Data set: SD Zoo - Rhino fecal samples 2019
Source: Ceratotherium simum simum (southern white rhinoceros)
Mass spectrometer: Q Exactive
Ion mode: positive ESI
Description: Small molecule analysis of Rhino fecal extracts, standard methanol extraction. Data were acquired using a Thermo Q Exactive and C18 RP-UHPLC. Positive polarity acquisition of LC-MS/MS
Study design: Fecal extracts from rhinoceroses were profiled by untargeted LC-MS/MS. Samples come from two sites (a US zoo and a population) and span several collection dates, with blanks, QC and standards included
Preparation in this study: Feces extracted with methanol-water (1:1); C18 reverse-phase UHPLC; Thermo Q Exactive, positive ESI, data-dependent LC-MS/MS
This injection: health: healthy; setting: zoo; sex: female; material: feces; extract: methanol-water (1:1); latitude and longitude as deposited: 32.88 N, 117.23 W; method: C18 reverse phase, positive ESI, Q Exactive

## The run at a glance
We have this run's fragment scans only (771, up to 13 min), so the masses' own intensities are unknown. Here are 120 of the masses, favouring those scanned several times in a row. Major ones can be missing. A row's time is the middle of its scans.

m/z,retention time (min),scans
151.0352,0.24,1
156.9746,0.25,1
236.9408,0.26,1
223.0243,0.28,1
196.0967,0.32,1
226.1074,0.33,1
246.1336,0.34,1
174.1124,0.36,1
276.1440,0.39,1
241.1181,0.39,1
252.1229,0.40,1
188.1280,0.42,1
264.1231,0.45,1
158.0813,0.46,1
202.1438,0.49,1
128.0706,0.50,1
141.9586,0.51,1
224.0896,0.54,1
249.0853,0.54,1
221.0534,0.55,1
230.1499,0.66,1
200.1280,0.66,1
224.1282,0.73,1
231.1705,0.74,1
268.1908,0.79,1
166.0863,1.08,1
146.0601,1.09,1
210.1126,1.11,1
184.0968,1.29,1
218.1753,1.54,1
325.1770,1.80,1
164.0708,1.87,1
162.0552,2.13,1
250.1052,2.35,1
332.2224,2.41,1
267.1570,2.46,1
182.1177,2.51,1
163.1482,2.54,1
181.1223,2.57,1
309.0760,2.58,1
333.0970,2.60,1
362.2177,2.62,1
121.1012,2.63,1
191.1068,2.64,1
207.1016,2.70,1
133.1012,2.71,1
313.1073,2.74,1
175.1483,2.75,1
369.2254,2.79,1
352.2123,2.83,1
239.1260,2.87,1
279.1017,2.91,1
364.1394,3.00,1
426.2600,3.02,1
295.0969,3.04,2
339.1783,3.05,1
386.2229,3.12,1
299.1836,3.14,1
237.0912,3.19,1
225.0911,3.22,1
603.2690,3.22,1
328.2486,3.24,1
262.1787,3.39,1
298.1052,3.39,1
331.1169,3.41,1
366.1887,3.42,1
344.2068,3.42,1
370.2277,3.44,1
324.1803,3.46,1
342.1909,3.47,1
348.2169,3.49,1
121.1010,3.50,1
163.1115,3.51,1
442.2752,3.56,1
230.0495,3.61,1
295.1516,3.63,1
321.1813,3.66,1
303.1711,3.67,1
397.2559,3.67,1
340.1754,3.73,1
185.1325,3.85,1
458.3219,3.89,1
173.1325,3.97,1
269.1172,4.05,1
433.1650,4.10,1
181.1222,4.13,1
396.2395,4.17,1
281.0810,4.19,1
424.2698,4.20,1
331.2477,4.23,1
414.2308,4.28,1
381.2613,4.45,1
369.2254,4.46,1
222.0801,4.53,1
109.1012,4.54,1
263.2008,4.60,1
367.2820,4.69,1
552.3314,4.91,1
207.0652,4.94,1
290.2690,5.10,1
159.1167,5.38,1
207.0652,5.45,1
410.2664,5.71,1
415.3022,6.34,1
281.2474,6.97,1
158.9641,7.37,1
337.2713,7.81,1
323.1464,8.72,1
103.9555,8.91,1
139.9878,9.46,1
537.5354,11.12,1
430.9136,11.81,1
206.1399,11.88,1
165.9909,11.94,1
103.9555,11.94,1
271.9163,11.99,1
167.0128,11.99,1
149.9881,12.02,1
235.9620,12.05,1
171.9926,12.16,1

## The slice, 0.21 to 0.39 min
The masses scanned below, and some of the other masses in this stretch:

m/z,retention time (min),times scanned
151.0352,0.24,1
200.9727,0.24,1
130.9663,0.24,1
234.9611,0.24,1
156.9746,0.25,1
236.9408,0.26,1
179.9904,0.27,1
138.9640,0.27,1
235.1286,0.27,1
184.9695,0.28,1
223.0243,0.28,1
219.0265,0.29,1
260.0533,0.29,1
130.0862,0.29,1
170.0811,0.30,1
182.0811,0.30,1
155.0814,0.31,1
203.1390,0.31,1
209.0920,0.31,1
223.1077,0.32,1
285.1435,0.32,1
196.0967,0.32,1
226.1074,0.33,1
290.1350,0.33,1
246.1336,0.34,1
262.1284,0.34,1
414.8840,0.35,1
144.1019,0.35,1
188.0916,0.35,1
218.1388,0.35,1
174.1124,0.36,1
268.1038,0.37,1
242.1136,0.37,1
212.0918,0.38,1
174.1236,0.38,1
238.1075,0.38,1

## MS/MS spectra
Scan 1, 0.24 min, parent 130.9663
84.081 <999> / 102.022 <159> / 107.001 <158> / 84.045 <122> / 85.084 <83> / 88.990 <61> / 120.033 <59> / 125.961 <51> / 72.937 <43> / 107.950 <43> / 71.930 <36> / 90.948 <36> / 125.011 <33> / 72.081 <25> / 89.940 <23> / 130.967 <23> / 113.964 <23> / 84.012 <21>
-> Reads as iron adduct ion (FeC2H5NO2+). A better scan would help confirm this. Estimated probability 0.95.

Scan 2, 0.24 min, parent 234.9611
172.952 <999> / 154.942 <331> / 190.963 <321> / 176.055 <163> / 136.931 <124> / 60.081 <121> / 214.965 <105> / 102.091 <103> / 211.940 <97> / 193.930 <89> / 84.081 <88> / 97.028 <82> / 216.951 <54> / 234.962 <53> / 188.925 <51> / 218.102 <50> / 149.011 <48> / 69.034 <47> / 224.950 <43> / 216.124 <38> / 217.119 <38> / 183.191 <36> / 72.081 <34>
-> Likely inorganic or metal-containing ion. A better scan would help confirm this. Estimated probability 0.78.

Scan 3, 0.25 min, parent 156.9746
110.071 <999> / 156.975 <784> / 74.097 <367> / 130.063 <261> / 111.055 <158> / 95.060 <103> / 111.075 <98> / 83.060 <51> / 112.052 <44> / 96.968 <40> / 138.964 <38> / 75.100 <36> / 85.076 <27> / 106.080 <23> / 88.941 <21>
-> Formula: undetermined. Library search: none.

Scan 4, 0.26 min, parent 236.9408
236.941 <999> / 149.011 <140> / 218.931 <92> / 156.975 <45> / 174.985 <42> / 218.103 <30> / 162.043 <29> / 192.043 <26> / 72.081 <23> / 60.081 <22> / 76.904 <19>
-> Likely inorganic or metal-containing ion. A better scan would help confirm this. Estimated probability 0.78.

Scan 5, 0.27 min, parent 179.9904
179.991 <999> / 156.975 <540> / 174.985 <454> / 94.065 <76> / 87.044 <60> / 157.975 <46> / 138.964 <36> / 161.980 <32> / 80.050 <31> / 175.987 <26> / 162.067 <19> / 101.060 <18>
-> Likely inorganic or metal-containing ion. Estimated probability 0.80.

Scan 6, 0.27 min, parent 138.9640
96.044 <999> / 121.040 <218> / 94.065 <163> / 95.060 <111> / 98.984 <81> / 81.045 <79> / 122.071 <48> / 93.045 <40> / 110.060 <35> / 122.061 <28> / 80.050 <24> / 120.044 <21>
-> Formula: undetermined. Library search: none.

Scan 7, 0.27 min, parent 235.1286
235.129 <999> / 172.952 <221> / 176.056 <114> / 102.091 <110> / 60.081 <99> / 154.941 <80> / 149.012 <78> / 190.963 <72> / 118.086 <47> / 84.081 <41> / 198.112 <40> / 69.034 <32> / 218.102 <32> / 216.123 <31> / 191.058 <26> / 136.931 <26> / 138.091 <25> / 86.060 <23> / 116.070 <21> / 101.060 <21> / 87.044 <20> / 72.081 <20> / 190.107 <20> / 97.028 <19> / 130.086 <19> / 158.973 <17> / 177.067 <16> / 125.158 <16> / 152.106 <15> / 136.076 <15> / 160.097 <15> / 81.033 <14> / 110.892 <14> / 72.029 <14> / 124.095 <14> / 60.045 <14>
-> Best ion formula, uncertain: C9H19N2O5+. This ion alone may not settle the call.

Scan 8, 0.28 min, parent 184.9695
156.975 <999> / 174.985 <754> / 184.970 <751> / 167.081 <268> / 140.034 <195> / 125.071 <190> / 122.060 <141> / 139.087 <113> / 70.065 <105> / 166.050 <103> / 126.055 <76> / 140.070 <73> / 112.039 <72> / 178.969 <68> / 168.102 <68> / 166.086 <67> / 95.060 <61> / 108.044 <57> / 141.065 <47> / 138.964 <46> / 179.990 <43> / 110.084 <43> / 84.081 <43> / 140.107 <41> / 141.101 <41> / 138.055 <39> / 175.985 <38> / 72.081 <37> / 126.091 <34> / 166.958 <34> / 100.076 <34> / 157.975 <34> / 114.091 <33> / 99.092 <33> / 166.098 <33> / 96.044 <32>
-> Likely inorganic or metal-containing ion. A better scan would help confirm this. Estimated probability 0.78.

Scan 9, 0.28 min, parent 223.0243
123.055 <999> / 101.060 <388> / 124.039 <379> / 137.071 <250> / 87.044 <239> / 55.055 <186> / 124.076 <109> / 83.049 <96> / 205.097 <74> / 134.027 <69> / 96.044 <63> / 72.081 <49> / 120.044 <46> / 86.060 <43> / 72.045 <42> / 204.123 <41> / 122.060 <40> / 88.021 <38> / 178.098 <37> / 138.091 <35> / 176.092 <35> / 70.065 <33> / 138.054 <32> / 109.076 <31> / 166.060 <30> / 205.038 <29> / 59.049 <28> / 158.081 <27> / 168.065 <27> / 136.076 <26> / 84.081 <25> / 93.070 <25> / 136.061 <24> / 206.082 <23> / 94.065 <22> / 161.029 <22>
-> Formula: undetermined. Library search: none.

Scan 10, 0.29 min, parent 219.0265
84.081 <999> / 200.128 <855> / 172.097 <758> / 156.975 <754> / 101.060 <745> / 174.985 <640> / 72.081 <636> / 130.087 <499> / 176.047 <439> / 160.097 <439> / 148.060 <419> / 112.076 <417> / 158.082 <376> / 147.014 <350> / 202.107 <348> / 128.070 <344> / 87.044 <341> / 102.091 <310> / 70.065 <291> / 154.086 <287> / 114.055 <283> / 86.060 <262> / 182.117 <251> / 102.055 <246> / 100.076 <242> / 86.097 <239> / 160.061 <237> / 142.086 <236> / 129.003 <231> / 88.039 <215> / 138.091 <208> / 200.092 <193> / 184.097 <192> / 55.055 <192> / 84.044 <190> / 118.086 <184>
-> Small ions: 114.055 C5H8NO2+, 102.055 C4H8NO2+, 88.039 C3H6NO2+, 86.060 C4H8NO+, 84.044 C4H6NO+, 70.065 C4H8N+. Often a marker: 84.044 (glutamate or glutamine fragment), 70.065 (proline immonium); isomers are possible. Formula: undetermined. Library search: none.

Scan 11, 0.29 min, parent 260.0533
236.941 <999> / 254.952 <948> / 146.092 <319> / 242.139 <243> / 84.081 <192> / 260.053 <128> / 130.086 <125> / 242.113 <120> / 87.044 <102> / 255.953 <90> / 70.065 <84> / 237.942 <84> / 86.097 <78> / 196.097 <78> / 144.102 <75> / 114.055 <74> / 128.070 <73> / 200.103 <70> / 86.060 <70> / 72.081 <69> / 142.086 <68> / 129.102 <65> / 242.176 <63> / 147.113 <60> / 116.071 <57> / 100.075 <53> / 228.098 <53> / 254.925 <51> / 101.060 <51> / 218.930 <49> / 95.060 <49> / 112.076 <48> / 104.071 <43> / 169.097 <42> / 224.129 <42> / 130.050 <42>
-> Small ions: 116.071 C5H10NO2+, 114.055 C5H8NO2+, 101.060 C5H9O2+, 100.075 C5H10NO+, 87.044 C4H7O2+, 86.060 C4H8NO+, 72.081 C4H10N+, 70.065 C4H8N+. Formula: undetermined. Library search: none.

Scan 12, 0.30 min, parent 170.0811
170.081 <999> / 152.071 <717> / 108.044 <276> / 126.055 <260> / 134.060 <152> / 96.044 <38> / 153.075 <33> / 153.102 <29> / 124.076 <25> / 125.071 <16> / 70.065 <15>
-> Likely pyridoxine, Cc1ncc(CO)c(CO)c1O (C8H11NO3, [M+H]+). Estimated probability 0.79. Likely class: Pyridines and derivatives.
Peaks: 96.044 = C5H6NO+ | 108.044 = C6H6NO+ | 126.055 = C6H8NO2+ | 134.060 = C8H8NO+ | 152.071 = C8H10NO2+ | 170.081 = C8H12NO3+ precursor
Possible structures for C8H11NO3 [M+H]+ (probability): pyridoxine, Cc1ncc(CO)c(CO)c1O 79% | none of these 21%

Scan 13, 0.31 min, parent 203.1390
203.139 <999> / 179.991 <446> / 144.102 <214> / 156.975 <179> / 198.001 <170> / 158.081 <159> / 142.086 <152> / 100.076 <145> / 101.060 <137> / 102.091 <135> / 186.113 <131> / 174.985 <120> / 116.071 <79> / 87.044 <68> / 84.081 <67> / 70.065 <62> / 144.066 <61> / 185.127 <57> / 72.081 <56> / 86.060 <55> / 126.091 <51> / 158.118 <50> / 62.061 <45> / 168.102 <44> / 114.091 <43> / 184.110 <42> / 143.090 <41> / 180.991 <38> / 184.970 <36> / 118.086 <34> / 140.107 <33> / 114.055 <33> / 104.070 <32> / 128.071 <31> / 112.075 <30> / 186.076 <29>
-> Best ion formula, uncertain: C9H19N2O3+. Estimated probability 0.63.
Peaks: 62.061 = C2H8NO+ | 70.065 = C4H8N+ | 72.081 = C4H10N+ | 84.081 = C5H10N+ | 86.060 = C4H8NO+ | 87.044 = C4H7O2+ | 100.076 = C5H10NO+ | 101.060 = C5H9O2+ | 102.091 = C5H12NO+ | 104.070 = C4H10NO2+ | 112.075 = C6H10NO+ | 114.055 = C5H8NO2+ | 114.091 = C6H12NO+ | 116.071 = C5H10NO2+ | 118.086 = C5H12NO2+ | 126.091 = C7H12NO+ | 128.071 = C6H10NO2+ | 140.107 = C8H14NO+ | 142.086 = C7H12NO2+ | 144.066 = C6H10NO3+ | 144.102 = C7H14NO2+ | 158.081 = C7H12NO3+ | 158.118 = C8H16NO2+ | 168.102 = C9H14NO2+ | 186.113 = C9H16NO3+ | 203.139 = C9H19N2O3+ precursor

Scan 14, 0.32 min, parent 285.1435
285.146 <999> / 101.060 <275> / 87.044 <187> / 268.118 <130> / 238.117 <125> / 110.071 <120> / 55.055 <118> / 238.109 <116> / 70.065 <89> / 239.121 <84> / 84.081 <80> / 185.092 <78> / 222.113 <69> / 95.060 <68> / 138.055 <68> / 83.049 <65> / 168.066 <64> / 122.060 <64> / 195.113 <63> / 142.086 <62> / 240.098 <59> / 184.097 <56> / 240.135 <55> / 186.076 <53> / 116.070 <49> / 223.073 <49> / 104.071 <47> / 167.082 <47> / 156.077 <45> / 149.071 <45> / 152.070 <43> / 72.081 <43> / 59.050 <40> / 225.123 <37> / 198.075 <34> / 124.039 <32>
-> Best ion formula, uncertain: C13H21N2O5+. A better scan would help confirm this. Estimated probability 0.58.
Peaks: 55.055 = C4H7+ | 59.050 = C3H7O+ | 70.065 = C4H8N+ | 72.081 = C4H10N+ | 83.049 = C5H7O+ | 84.081 = C5H10N+ | 87.044 = C4H7O2+ | 95.060 = C5H7N2+ | 101.060 = C5H9O2+ | 104.071 = C4H10NO2+ | 116.070 = C5H10NO2+ | 122.060 = C7H8NO+ | 124.039 = C6H6NO2+ | 138.055 = C7H8NO2+ | 142.086 = C7H12NO2+ | 149.071 = C8H9N2O+ | 152.070 = C8H10NO2+ | 167.082 = C8H11N2O2+ | 168.066 = C8H10NO3+ | 184.097 = C9H14NO3+ | 185.092 = C8H13N2O3+ | 186.076 = C8H12NO4+ | 195.113 = C10H15N2O2+ | 198.075 = C9H12NO4+ | 222.113 = C12H16NO3+ | 225.123 = C11H17N2O3+ | 268.118 = C13H18NO5+ | 285.146 = C13H21N2O5+ precursor

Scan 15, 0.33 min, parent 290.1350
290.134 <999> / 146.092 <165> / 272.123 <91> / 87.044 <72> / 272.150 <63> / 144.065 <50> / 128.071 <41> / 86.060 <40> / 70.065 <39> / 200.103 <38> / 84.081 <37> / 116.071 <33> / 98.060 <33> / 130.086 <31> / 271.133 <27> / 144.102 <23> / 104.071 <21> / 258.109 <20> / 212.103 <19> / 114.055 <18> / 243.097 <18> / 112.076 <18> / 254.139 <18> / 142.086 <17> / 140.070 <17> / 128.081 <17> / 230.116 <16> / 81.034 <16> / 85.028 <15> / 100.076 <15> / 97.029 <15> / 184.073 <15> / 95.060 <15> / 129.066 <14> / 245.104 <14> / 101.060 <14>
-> Mass differences fit CH4O to 258.109, C6H10O5 to 128.081. Small ions: 146.092 C5H12N3O2+, 144.102 C7H14NO2+, 144.065 C6H10NO3+, 140.070 C7H10NO2+, 130.086 C6H12NO2+, 129.066 C5H9N2O2+, 128.071 C6H10NO2+, 116.071 C5H10NO2+, 114.055 C5H8NO2+, 112.076 C6H10NO+, 104.071 C4H10NO2+, 101.060 C5H9O2+, 100.076 C5H10NO+, 98.060 C5H8NO+, 97.029 C5H5O2+, 95.060 C5H7N2+, 87.044 C4H7O2+, 86.060 C4H8NO+, 85.028 C4H5O2+, 84.081 C5H10N+, 81.034 C5H5O+, 70.065 C4H8N+. Often a marker: 84.081 (lysine or pipecolate immonium), 70.065 (proline immonium); isomers are possible. Formula: undetermined. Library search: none.

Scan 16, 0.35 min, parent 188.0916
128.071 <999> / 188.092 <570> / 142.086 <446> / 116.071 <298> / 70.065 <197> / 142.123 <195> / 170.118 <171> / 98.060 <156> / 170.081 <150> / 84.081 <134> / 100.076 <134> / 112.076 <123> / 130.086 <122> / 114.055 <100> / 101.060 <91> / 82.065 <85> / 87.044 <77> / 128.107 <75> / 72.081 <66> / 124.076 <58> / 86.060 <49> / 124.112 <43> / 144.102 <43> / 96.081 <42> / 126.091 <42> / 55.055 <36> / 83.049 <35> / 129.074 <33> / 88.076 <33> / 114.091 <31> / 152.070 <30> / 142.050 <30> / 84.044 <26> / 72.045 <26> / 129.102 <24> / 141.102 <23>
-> C8H14NO4+; most likely C8H13NO4 as [M+H]+. No structure assigned. Estimated probability 0.87.
Peaks: 70.065 = C4H8N+ | 72.081 = C4H10N+ | 82.065 = C5H8N+ | 84.081 = C5H10N+ | 86.060 = C4H8NO+ | 87.044 = C4H7O2+ | 96.081 = C6H10N+ | 98.060 = C5H8NO+ | 100.076 = C5H10NO+ | 101.060 = C5H9O2+ | 112.076 = C6H10NO+ | 114.055 = C5H8NO2+ | 116.071 = C5H10NO2+ | 124.076 = C7H10NO+ | 126.091 = C7H12NO+ | 128.071 = C6H10NO2+ | 130.086 = C6H12NO2+ | 142.086 = C7H12NO2+ | 144.102 = C7H14NO2+ | 170.081 = C8H12NO3+ | 188.092 = C8H14NO4+ precursor

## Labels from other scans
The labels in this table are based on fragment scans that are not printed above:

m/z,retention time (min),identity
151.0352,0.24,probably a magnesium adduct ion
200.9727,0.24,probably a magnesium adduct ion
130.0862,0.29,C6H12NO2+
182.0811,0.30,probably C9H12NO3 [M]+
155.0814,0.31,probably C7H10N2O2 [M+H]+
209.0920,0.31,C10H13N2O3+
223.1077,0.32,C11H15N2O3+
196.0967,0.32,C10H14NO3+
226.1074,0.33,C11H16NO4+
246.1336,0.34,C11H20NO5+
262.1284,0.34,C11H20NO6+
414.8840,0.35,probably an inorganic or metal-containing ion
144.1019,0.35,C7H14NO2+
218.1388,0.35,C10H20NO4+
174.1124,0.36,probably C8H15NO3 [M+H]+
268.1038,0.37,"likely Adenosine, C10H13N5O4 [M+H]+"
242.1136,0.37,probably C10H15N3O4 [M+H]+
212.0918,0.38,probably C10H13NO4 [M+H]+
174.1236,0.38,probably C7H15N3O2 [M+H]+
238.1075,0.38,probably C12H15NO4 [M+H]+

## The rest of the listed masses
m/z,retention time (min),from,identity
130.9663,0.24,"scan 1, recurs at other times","probably an iron adduct ion (perhaps background, or a peak's tail)"
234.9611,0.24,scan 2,probably an inorganic or metal-containing ion
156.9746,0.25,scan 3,not assigned
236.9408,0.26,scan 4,probably an inorganic or metal-containing ion
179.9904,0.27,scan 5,probably an inorganic or metal-containing ion
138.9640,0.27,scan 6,not assigned
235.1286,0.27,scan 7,tentatively C9H19N2O5+
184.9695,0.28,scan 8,probably an inorganic or metal-containing ion
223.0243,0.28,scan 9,not assigned
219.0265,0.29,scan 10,not assigned
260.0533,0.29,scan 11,not assigned
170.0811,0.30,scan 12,"likely pyridoxine, C8H11NO3 [M+H]+"
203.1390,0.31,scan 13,tentatively C9H19N2O3+
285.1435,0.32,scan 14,tentatively C13H21N2O5+
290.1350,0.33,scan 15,not assigned
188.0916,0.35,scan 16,probably C8H13NO4 [M+H]+